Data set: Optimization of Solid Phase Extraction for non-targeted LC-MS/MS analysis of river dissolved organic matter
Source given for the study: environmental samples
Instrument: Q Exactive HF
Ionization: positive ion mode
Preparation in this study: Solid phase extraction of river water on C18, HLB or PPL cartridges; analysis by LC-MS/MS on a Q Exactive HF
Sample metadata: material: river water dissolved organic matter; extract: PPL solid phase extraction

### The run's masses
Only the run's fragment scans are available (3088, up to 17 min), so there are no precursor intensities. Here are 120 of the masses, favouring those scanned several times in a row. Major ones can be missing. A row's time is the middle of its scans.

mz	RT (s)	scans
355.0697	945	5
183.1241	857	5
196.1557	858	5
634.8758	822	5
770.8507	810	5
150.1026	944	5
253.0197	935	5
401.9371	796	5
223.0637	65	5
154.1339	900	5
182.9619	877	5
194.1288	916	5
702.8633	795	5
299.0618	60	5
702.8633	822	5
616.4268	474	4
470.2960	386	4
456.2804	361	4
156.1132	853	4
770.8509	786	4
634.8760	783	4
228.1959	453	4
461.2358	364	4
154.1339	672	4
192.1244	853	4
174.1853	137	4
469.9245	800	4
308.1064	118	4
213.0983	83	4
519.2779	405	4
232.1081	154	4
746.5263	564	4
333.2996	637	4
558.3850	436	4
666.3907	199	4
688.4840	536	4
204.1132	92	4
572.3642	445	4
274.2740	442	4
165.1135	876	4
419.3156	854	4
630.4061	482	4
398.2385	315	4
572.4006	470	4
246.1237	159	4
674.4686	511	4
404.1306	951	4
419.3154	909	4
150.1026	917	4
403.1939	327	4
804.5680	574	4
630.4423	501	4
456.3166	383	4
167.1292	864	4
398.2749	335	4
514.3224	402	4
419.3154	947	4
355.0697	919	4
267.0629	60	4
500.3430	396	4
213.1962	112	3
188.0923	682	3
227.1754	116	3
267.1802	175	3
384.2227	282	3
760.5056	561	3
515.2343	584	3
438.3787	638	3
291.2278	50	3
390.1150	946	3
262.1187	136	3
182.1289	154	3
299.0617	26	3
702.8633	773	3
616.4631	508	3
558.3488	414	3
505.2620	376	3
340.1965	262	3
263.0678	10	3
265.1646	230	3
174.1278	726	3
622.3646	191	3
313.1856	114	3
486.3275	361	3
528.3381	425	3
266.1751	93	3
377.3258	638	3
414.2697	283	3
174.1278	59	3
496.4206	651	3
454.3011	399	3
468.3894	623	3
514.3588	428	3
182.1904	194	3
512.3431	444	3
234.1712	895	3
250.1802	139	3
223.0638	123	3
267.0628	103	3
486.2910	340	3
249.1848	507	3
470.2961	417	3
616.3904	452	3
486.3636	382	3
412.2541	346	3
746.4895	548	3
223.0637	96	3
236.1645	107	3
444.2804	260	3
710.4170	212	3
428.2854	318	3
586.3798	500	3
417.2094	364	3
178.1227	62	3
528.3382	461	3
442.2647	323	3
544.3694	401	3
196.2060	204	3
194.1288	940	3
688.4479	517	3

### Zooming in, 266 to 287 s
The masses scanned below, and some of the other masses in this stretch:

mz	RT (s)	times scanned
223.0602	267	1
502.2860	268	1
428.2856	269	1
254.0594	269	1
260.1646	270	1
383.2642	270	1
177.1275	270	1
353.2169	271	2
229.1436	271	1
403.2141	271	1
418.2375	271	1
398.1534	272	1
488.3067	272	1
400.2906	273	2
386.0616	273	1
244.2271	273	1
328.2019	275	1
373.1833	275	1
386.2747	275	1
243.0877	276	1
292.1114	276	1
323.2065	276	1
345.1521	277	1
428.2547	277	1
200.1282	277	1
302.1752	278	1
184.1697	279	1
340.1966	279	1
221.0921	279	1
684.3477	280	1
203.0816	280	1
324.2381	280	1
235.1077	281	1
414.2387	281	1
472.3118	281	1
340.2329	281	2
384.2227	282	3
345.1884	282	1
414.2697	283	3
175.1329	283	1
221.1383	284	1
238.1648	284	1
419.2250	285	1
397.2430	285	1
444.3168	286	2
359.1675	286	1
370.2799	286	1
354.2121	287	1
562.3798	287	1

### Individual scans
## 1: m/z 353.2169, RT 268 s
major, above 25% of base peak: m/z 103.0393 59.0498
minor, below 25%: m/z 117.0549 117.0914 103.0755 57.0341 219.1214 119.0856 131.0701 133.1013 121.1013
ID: Composition C16H33O8+; not identified further. Confidence 0.99.
Peaks:
- 117.0914 C6H13O2+
- 117.0549 C5H9O3+
- 103.0393 C4H7O3+
- 59.0498 C3H7O+

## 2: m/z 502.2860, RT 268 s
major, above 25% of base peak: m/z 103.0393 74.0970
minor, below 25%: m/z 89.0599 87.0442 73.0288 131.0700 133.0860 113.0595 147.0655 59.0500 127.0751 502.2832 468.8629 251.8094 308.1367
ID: Ion formula probably C21H44NO12+. The call may need more than this one scan. Confidence 0.75.
Peaks:
- 502.2832 precursor
- 147.0655 C6H11O4+
- 133.0860 C6H13O3+
- 131.0700 C6H11O3+
- 127.0751 C7H11O2+
- 113.0595 C6H9O2+
- 103.0393 C4H7O3+
- 89.0599 C4H9O2+
- 87.0442 C4H7O2+
- 73.0288 C3H5O2+
- 59.0500 C3H7O+

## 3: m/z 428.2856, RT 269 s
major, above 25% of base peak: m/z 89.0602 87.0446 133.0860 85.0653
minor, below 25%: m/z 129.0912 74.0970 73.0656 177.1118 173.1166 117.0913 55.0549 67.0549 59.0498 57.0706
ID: [M+NH4]+ of C19H38O9; best candidate, uncertain: C=CCOCCOCCOCCOCCOCCOCCOCCOCCO. Confidence 0.61.
Peaks:
- 177.1118 C8H17O4+
- 173.1166 C9H17O3+
- 133.0860 C6H13O3+
- 129.0912 C7H13O2+
- 89.0602 C4H9O2+
- 87.0446 C4H7O2+
- 85.0653 C5H9O+
- 73.0656 C4H9O+
Ranked candidates for C19H38O9 [M+NH4]+:
- C=CCOCCOCCOCCOCCOCCOCCOCCOCCO: 0.61
- C=C(C)OCCOCCOCCOCCOCCOCCOCCOCCO: 0.05
- other: 0.34

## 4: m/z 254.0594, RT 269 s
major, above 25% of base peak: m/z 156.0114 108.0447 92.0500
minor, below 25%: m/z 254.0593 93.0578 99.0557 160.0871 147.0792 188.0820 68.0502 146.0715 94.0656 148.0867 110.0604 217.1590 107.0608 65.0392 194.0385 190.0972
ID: C10H12N3O3S+; most likely C10H11N3O3S as [M+H]+. No structure assigned. Confidence 1.00. Likely class: Benzene and substituted derivatives.
Peaks:
- 254.0593 precursor
- 188.0820 C10H10N3O+ (loss of H2O2S)
- 160.0871 C9H10N3+ (loss of CH2O3S)
- 156.0114 C6H6NO2S+ (loss of C4H6N2O)
- 147.0792 C8H9N3+•
- 146.0715 C8H8N3+
- 108.0447 C6H6NO+
- 99.0557 C4H7N2O+
- 93.0578 C6H7N+•
- 92.0500 C6H6N+
- 68.0502 C4H6N+

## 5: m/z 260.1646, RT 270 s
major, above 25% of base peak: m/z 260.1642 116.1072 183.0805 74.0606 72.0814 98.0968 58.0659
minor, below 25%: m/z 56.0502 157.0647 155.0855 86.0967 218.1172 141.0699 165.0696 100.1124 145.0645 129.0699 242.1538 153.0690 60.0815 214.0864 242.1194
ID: Composition C16H22NO2+; not identified further. Confidence 1.00.
Peaks:
- 260.1642 precursor
- 242.1538 C16H20NO+ (loss of H2O)
- 218.1172 C13H16NO2+ (loss of C3H6)
- 183.0805 C13H11O+
- 165.0696 C13H9+
- 157.0647 C11H9O+
- 155.0855 C12H11+
- 145.0645 C10H9O+
- 141.0699 C11H9+
- 129.0699 C10H9+
- 116.1072 C6H14NO+
- 100.1124 C6H14N+
- 98.0968 C6H12N+
- 86.0967 C5H12N+
- 74.0606 C3H8NO+
- 72.0814 C4H10N+
- 60.0815 C3H10N+
- 58.0659 C3H8N+
- 56.0502 C3H6N+

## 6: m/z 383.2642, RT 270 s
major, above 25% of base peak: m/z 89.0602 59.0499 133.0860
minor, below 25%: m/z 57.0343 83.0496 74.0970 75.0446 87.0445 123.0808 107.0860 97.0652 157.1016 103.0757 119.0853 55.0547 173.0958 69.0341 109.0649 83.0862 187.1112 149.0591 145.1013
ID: C18H39O8+; most likely C18H38O8 as [M+H]+. No structure assigned. Confidence 0.74.
Peaks:
- 187.1112 C13H15O+
- 173.0958 C12H13O+
- 157.1016 C12H13+
- 149.0591 C9H9O2+
- 145.1013 C11H13+
- 133.0860 C6H13O3+
- 123.0808 C8H11O+
- 119.0853 C9H11+
- 109.0649 C7H9O+
- 107.0860 C8H11+
- 103.0757 C5H11O2+
- 97.0652 C6H9O+
- 89.0602 C4H9O2+
- 87.0445 C4H7O2+
- 83.0862 C6H11+
- 83.0496 C5H7O+
- 75.0446 C3H7O2+
- 69.0341 C4H5O+
- 59.0499 C3H7O+
- 57.0343 C3H5O+
- 55.0547 C4H7+

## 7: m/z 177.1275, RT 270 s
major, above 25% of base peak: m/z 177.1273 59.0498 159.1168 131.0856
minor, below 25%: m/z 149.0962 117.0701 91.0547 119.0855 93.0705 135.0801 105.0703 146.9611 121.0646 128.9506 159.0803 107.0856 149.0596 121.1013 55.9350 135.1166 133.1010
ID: C12H17O+; most likely C12H16O as [M+H]+. No structure assigned. Confidence 0.82.
Peaks:
- 177.1273 precursor
- 159.1168 C12H15+ (loss of H2O)
- 149.0962 C10H13O+ (loss of C2H4)
- 135.0801 C9H11O+ (loss of C3H6)
- 131.0856 C10H11+ (loss of C2H6O)
- 121.0646 C8H9O+ (loss of C4H8)
- 119.0855 C9H11+ (loss of C3H6O)
- 117.0701 C9H9+ (loss of C3H8O)
- 105.0703 C8H9+ (loss of C4H8O)
- 93.0705 C7H9+ (loss of C5H8O)
- 91.0547 C7H7+ (loss of C5H10O)
- 59.0498 C3H7O+

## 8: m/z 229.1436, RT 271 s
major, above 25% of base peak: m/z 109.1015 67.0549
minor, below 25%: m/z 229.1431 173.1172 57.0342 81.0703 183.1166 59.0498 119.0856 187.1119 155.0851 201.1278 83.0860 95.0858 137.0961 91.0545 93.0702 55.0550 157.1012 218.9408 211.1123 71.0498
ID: C12H21O4+; most likely C12H20O4 as [M+H]+. No structure assigned. Confidence 0.92.
Peaks:
- 229.1431 precursor
- 173.1172 C9H17O3+ (loss of C3H4O)
- 157.1012 C12H13+
- 137.0961 C9H13O+ (loss of C3H8O3)
- 119.0856 C9H11+
- 109.1015 C8H13+
- 95.0858 C7H11+
- 93.0702 C7H9+
- 91.0545 C7H7+
- 83.0860 C6H11+
- 81.0703 C6H9+
- 71.0498 C4H7O+
- 67.0549 C5H7+
- 59.0498 C3H7O+
- 57.0342 C3H5O+
- 55.0550 C4H7+

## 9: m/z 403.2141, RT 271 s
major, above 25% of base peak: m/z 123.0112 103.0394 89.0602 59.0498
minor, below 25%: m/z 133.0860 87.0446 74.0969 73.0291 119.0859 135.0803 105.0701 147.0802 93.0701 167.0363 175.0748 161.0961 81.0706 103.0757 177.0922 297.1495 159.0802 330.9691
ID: Low-mass fragments fit 135.0803 C9H11O+, 133.0860 C6H13O3+, 119.0859 C9H11+, 105.0701 C8H9+, 103.0757 C5H11O2+, 103.0394 C4H7O3+, 93.0701 C7H9+, 89.0602 C4H9O2+, 87.0446 C4H7O2+, 74.0969 C4H12N+. Often a marker: 133.0860 (polyethylene glycol unit), 89.0602 (polyethylene glycol unit); isomers are possible. No confident formula. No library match.

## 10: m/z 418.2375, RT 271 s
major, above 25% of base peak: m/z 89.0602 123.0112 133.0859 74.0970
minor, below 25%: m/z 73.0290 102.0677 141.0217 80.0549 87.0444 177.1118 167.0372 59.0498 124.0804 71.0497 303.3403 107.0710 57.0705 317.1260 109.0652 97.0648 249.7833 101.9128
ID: Low-mass fragments fit 133.0859 C6H13O3+, 89.0602 C4H9O2+, 87.0444 C4H7O2+, 73.0290 C3H5O2+. Often a marker: 133.0859 (polyethylene glycol unit), 89.0602 (polyethylene glycol unit); isomers are possible. Candidate ion formulas, none certain: C19H36N3O5S+, score 0.09. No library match.

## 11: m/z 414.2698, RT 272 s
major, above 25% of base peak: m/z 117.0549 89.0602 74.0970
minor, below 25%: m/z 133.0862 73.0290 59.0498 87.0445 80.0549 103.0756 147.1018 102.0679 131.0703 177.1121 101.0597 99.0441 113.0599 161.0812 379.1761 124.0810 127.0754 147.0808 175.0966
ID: Composition C18H40NO9+; not identified further. Confidence 0.94.
Peaks:
- 177.1121 C8H17O4+
- 147.1018 C7H15O3+
- 133.0862 C6H13O3+
- 131.0703 C6H11O3+
- 117.0549 C5H9O3+
- 103.0756 C5H11O2+
- 101.0597 C5H9O2+
- 99.0441 C5H7O2+
- 89.0602 C4H9O2+
- 87.0445 C4H7O2+
- 73.0290 C3H5O2+
- 59.0498 C3H7O+

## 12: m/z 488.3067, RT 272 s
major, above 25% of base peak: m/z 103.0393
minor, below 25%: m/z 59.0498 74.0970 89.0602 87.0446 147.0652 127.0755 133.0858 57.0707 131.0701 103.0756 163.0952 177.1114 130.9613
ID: Composition C21H46NO11+; not identified further. Confidence 0.99.
Peaks:
- 147.0652 C6H11O4+
- 133.0858 C6H13O3+
- 131.0701 C6H11O3+
- 127.0755 C7H11O2+
- 103.0756 C5H11O2+
- 103.0393 C4H7O3+
- 89.0602 C4H9O2+
- 87.0446 C4H7O2+
- 59.0498 C3H7O+
- 57.0707 C4H9+

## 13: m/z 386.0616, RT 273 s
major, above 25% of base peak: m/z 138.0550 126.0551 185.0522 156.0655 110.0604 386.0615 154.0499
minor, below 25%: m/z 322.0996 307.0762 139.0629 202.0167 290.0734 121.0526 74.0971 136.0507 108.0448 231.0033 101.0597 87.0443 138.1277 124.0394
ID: C15H14F2N3O5S+; most likely C15H13F2N3O5S as [M+H]+. No structure assigned. Confidence 0.95.
Peaks:
- 386.0615 precursor
- 322.0996 C15H14F2N3O3+ (loss of O2S)
- 307.0762 C14H11F2N3O3+•
- 290.0734 C14H10F2N3O2+ (loss of CH4O3S)
- 202.0167 C7H8NO4S+
- 139.0629 C7H9NO2+•
- 138.0550 C7H8NO2+
- 136.0507 C6H6N3O+
- 126.0551 C6H8NO2+
Ranked candidates for C15H13F2N3O5S [M+H]+:
- COc1c(CS(=O)(=O)c2nc3ccc(OC(F)F)cc3[nH]2)[nH]ccc1=O (in silico): 0.18
- other: 0.82

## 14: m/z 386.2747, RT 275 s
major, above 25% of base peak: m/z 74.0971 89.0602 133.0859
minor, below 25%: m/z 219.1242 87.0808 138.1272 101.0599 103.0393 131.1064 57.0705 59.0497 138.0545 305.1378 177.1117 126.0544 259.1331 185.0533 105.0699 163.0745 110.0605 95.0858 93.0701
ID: Low-mass fragments fit 133.0859 C6H13O3+, 110.0605 C6H8NO+, 105.0699 C8H9+, 103.0393 C4H7O3+, 101.0599 C5H9O2+, 95.0858 C7H11+, 93.0701 C7H9+, 89.0602 C4H9O2+, 87.0808 C5H11O+. Often a marker: 133.0859 (polyethylene glycol unit), 89.0602 (polyethylene glycol unit); isomers are possible. No confident formula. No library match.

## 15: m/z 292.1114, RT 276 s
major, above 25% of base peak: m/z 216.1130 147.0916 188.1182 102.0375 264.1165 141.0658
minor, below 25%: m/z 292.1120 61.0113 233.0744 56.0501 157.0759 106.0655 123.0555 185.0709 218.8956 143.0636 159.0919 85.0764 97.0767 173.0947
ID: C14H18N3O2S+; most likely C14H17N3O2S as [M+H]+. No structure assigned. Confidence 0.74.
Peaks:
- 292.1120 precursor
- 264.1165 C13H18N3OS+ (loss of CO)
- 233.0744 C12H13N2OS+ (loss of C2H5NO)
- 216.1130 C12H14N3O+ (loss of C2H4OS)
- 188.1182 C11H14N3+
- 157.0759 C10H9N2+
- 147.0916 C9H11N2+
- 141.0658 C6H9N2O2+
- 106.0655 C7H8N+
- 102.0375 C4H8NS+
- 61.0113 C2H5S+
- 56.0501 C3H6N+

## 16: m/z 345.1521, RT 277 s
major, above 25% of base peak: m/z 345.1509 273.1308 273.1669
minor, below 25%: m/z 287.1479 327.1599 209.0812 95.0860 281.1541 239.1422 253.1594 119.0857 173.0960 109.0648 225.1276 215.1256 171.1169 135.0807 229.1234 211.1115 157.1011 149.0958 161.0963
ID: C14H26NaO8+; most likely C14H26O8 as [M+Na]+. No structure assigned. Confidence 0.83.
Peaks:
- 345.1509 precursor
- 287.1479 C12H24NaO6+ (loss of C2H2O2)
- 273.1669 C12H26NaO5+ (loss of C2O3)
- 273.1308 C11H22NaO6+ (loss of C3H4O2)
Ranked candidates for C14H26O8 [M+Na]+:
- C=COCCOCCOCCOCCOCCOCC(=O)O: 0.08
- O=CCCOCCOCCOCCOCCOCCC(=O)O: 0.08
- other: 0.84

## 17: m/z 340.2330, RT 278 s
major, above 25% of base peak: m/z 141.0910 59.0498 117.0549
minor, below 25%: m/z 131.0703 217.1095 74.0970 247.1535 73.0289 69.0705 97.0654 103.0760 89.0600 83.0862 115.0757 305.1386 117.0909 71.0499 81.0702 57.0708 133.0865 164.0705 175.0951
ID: Ion formula probably C15H34NO7+. Confidence 0.59.
Peaks:
- 247.1535 C12H23O5+
- 141.0910 C8H13O2+
- 133.0865 C6H13O3+
- 131.0703 C6H11O3+
- 117.0909 C6H13O2+
- 117.0549 C5H9O3+
- 115.0757 C6H11O2+
- 103.0760 C5H11O2+
- 97.0654 C6H9O+
- 89.0600 C4H9O2+
- 83.0862 C6H11+
- 81.0702 C6H9+
- 74.0970 C4H12N+
- 73.0289 C3H5O2+
- 71.0499 C4H7O+
- 69.0705 C5H9+
- 59.0498 C3H7O+
- 57.0708 C4H9+
Ranked candidates for C15H33NO7 [M+H]+:
- COCCOCCOCCOCCOCCOCCOCCN: 0.31
- other: 0.69

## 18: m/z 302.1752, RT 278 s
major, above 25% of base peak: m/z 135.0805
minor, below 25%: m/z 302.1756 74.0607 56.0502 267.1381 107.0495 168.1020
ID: [M+H]+ of C18H23NO3; best candidate, uncertain: 4-[2-[4-(3-amino-2-hydroxypropoxy)phenyl]propan-2-yl]phenol, CC(C)(c1ccc(O)cc1)c1ccc(OCC(O)CN)cc1. Confidence 0.60.
Peaks:
- 302.1756 precursor
- 267.1381 C18H19O2+ (loss of H2O + NH3)
- 135.0805 C9H11O+
- 107.0495 C7H7O+
- 74.0607 C3H8NO+
- 56.0502 C3H6N+
Ranked candidates:
- 4-[2-[4-(3-amino-2-hydroxypropoxy)phenyl]propan-2-yl]phenol, CC(C)(c1ccc(O)cc1)c1ccc(OCC(O)CN)cc1 as [M+H]+: 0.60
- 4-[2-[4-(oxiran-2-ylmethoxy)phenyl]propan-2-yl]phenol, CC(C)(c1ccc(O)cc1)c1ccc(OCC2CO2)cc1 as [M+NH4]+: 0.03
- other: 0.37

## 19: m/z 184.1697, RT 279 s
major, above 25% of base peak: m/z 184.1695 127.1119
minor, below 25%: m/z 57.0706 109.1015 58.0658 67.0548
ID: [M+H]+ of C11H21NO; best candidate, uncertain: N-cyclopropyloctanamide, CCCCCCCC(=O)NC1CC1. Confidence 0.68.
Peaks:
- 184.1695 precursor
- 127.1119 C8H15O+ (loss of C3H7N)
- 109.1015 C8H13+ (loss of C3H9NO)
- 67.0548 C5H7+
- 58.0658 C3H8N+
- 57.0706 C4H9+
Ranked candidates for C11H21NO [M+H]+:
- N-cyclopropyloctanamide, CCCCCCCC(=O)NC1CC1: 0.68
- other: 0.32

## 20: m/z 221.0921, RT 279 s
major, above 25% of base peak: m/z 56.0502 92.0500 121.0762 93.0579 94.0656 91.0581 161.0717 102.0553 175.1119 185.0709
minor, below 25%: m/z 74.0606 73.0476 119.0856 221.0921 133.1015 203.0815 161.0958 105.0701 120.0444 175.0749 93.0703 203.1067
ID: C11H13N2O3+; most likely C11H12N2O3 as [M+H]+. No structure assigned. Confidence 0.84.
Peaks:
- 221.0921 precursor
- 203.0815 C11H11N2O2+ (loss of H2O)
- 185.0709 C11H9N2O+ (loss of 2 H2O)
- 161.0717 C9H9N2O+ (loss of C2H4O2)
- 133.1015 C10H13+ (loss of CN2O3)
- 121.0762 C7H9N2+
- 120.0444 C7H6NO+
- 119.0856 C9H11+
- 105.0701 C8H9+
- 102.0553 C4H8NO2+
- 94.0656 C6H8N+
- 93.0703 C7H9+
- 93.0579 C6H7N+•
- 92.0500 C6H6N+
- 74.0606 C3H8NO+
- 56.0502 C3H6N+

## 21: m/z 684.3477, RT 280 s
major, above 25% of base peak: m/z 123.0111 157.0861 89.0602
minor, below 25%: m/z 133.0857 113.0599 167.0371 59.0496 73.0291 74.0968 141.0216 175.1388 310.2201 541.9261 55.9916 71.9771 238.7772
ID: Low-mass fragments fit 157.0861 C8H13O3+, 133.0857 C6H13O3+, 113.0599 C6H9O2+, 89.0602 C4H9O2+, 74.0968 C4H12N+, 59.0496 C3H7O+. Often a marker: 89.0602 (polyethylene glycol unit); isomers are possible. No confident formula. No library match.

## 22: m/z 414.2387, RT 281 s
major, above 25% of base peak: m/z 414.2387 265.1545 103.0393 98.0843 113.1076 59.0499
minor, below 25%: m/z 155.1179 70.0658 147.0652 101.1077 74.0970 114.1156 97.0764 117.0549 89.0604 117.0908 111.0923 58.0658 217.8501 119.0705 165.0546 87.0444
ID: C23H32N3O4+; most likely C23H31N3O4 as [M+H]+. No structure assigned. Confidence 1.00.
Peaks:
- 414.2387 precursor
- 265.1545 C14H21N2O3+
- 165.0546 C9H9O3+
- 155.1179 C8H15N2O+
- 147.0652 C6H11O4+
- 119.0705 C5H11O3+
- 117.0908 C6H13O2+
- 117.0549 C5H9O3+
- 113.1076 C6H13N2+
- 111.0923 C6H11N2+
- 103.0393 C4H7O3+
- 101.1077 C5H13N2+
- 97.0764 C5H9N2+
- 87.0444 C4H7O2+
- 74.0970 C4H12N+
- 70.0658 C4H8N+
- 59.0499 C3H7O+
- 58.0658 C3H8N+

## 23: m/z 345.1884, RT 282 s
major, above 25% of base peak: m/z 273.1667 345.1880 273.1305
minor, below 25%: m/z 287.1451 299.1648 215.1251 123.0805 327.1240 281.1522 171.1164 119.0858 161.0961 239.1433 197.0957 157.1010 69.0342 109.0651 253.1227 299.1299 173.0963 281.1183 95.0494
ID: C15H30NaO7+; most likely C15H30O7 as [M+Na]+. No structure assigned. Confidence 0.73.
Peaks:
- 345.1880 precursor
- 273.1667 C12H26NaO5+ (loss of C3H4O2)
- 273.1305 C11H22NaO6+ (loss of C4H8O)
Ranked candidates for C15H30O7 [M+Na]+:
- CC(O)COC(C)COC(C)COC(C)COC(C)C(=O)O (in silico): 0.16
- CC(O)COC(C)COC(C)COC(C)COCCC(=O)O: 0.05
- other: 0.79

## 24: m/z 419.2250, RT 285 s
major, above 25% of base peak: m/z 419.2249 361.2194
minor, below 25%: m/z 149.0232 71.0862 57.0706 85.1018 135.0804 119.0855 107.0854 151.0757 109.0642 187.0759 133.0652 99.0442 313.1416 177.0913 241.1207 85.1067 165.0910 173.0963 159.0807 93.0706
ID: [M+Na]+ of C18H36O9; best candidate, uncertain: CC(C)(C)OC(=O)COCCOCCOCCOCCOCCOCCO. This ion alone may not settle the call. Confidence 0.58.
Peaks:
- 419.2249 precursor
- 361.2194 C16H34NaO7+ (loss of C2H2O2)
- 187.0759 C12H11O2+
- 177.0913 C11H13O2+
- 173.0963 C12H13O+
- 165.0910 C10H13O2+
- 159.0807 C11H11O+
- 151.0757 C9H11O2+
- 149.0232 C8H5O3+
- 135.0804 C9H11O+
- 133.0652 C9H9O+
- 119.0855 C9H11+
- 109.0642 C7H9O+
- 107.0854 C8H11+
- 99.0442 C5H7O2+
- 93.0706 C7H9+
- 85.1018 C6H13+
- 71.0862 C5H11+
- 57.0706 C4H9+

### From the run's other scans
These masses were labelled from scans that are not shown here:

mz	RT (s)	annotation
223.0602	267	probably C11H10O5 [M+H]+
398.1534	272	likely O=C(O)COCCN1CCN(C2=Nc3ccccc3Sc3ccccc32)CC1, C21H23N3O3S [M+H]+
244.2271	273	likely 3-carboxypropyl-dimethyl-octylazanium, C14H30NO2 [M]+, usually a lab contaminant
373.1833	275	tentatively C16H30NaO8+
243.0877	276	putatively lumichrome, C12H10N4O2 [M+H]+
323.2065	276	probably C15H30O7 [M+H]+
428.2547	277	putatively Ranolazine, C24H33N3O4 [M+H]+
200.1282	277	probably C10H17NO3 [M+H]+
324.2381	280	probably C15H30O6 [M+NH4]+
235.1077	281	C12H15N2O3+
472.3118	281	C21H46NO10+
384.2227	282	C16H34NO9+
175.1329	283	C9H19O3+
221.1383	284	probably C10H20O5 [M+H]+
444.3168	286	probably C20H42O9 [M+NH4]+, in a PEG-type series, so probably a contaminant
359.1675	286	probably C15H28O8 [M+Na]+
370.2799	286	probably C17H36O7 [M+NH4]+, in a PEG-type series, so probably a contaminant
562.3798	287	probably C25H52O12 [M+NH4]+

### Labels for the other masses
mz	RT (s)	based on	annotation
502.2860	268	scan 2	tentatively C21H44NO12+
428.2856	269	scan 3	tentatively C=CCOCCOCCOCCOCCOCCOCCOCCOCCO, C19H38O9 [M+NH4]+, usually a lab contaminant
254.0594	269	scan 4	probably C10H11N3O3S [M+H]+
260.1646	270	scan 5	C16H22NO2+
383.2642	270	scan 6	probably C18H38O8 [M+H]+
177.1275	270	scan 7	probably C12H16O [M+H]+
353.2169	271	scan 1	C16H33O8+
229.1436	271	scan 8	probably C12H20O4 [M+H]+
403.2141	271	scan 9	not assigned
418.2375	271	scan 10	not assigned
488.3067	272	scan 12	C21H46NO11+, in a PEG-type series, so probably a contaminant
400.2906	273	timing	probably [M+NH4]+ of the molecule that gives 383.2642 (C18H38O8)
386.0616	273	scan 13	probably C15H13F2N3O5S [M+H]+
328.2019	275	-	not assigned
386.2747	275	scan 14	not assigned
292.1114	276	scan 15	probably C14H17N3O2S [M+H]+
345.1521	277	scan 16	probably C14H26O8 [M+Na]+
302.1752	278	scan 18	tentatively 4-[2-[4-(3-amino-2-hydroxypropoxy)phenyl]propan-2-yl]phenol, C18H23NO3 [M+H]+, usually a lab contaminant
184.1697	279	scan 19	tentatively N-cyclopropyloctanamide, C11H21NO [M+H]+
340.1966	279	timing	probably [M+NH4]+ of the molecule that gives 345.1521 (C14H26O8)
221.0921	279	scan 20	probably C11H12N2O3 [M+H]+
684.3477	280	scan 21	not assigned
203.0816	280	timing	probably [M+H-H2O]+ of the molecule that gives 221.0921 (C11H12N2O3)
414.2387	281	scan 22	probably C23H31N3O4 [M+H]+
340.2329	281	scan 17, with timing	probably [M+NH4]+ of the molecule that gives 345.1884 (C15H30O7)
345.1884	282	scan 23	probably C15H30O7 [M+Na]+
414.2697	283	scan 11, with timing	probably [M+NH4]+ of the molecule that gives 419.2250 (tentatively CC(C)(C)OC(=O)COCCOCCOCCOCCOCCOCCO), usually a lab contaminant
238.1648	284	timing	probably [M+NH4]+ of the molecule that gives 221.1383 (C10H20O5)
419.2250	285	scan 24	tentatively CC(C)(C)OC(=O)COCCOCCOCCOCCOCCOCCO, C18H36O9 [M+Na]+, usually a lab contaminant
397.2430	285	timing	probably [M+H]+ of the molecule that gives 419.2250 (tentatively CC(C)(C)OC(=O)COCCOCCOCCOCCOCCOCCO), usually a lab contaminant
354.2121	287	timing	probably [M+NH4]+ of the molecule that gives 359.1675 (C15H28O8)

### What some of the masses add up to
- At 270 s, 2 masses probably come from one molecule, C18H38O8: 383.2642 [M+H]+ and 400.2906 [M+NH4]+.
- At 277 s, 2 masses probably come from one molecule, C14H26O8: 345.1521 [M+Na]+ and 340.1966 [M+NH4]+.
- At 279 s, 2 masses probably come from one molecule, C11H12N2O3: 221.0921 [M+H]+ and 203.0816 [M+H-H2O]+.
- At 282 s, 2 masses probably come from one molecule, C15H30O7: 345.1884 [M+Na]+ and 340.2329 [M+NH4]+.
- At 284 s, 2 masses probably come from one molecule, C10H20O5: 221.1383 [M+H]+ and 238.1648 [M+NH4]+.
- At 285 s, 3 masses probably come from one molecule, tentatively CC(C)(C)OC(=O)COCCOCCOCCOCCOCCOCCO (C18H36O9), usually a lab contaminant: 419.2250 [M+Na]+, 397.2430 [M+H]+ and 414.2697 [M+NH4]+.
- At 286 s, 2 masses probably come from one molecule, C15H28O8: 359.1675 [M+Na]+ and 354.2121 [M+NH4]+.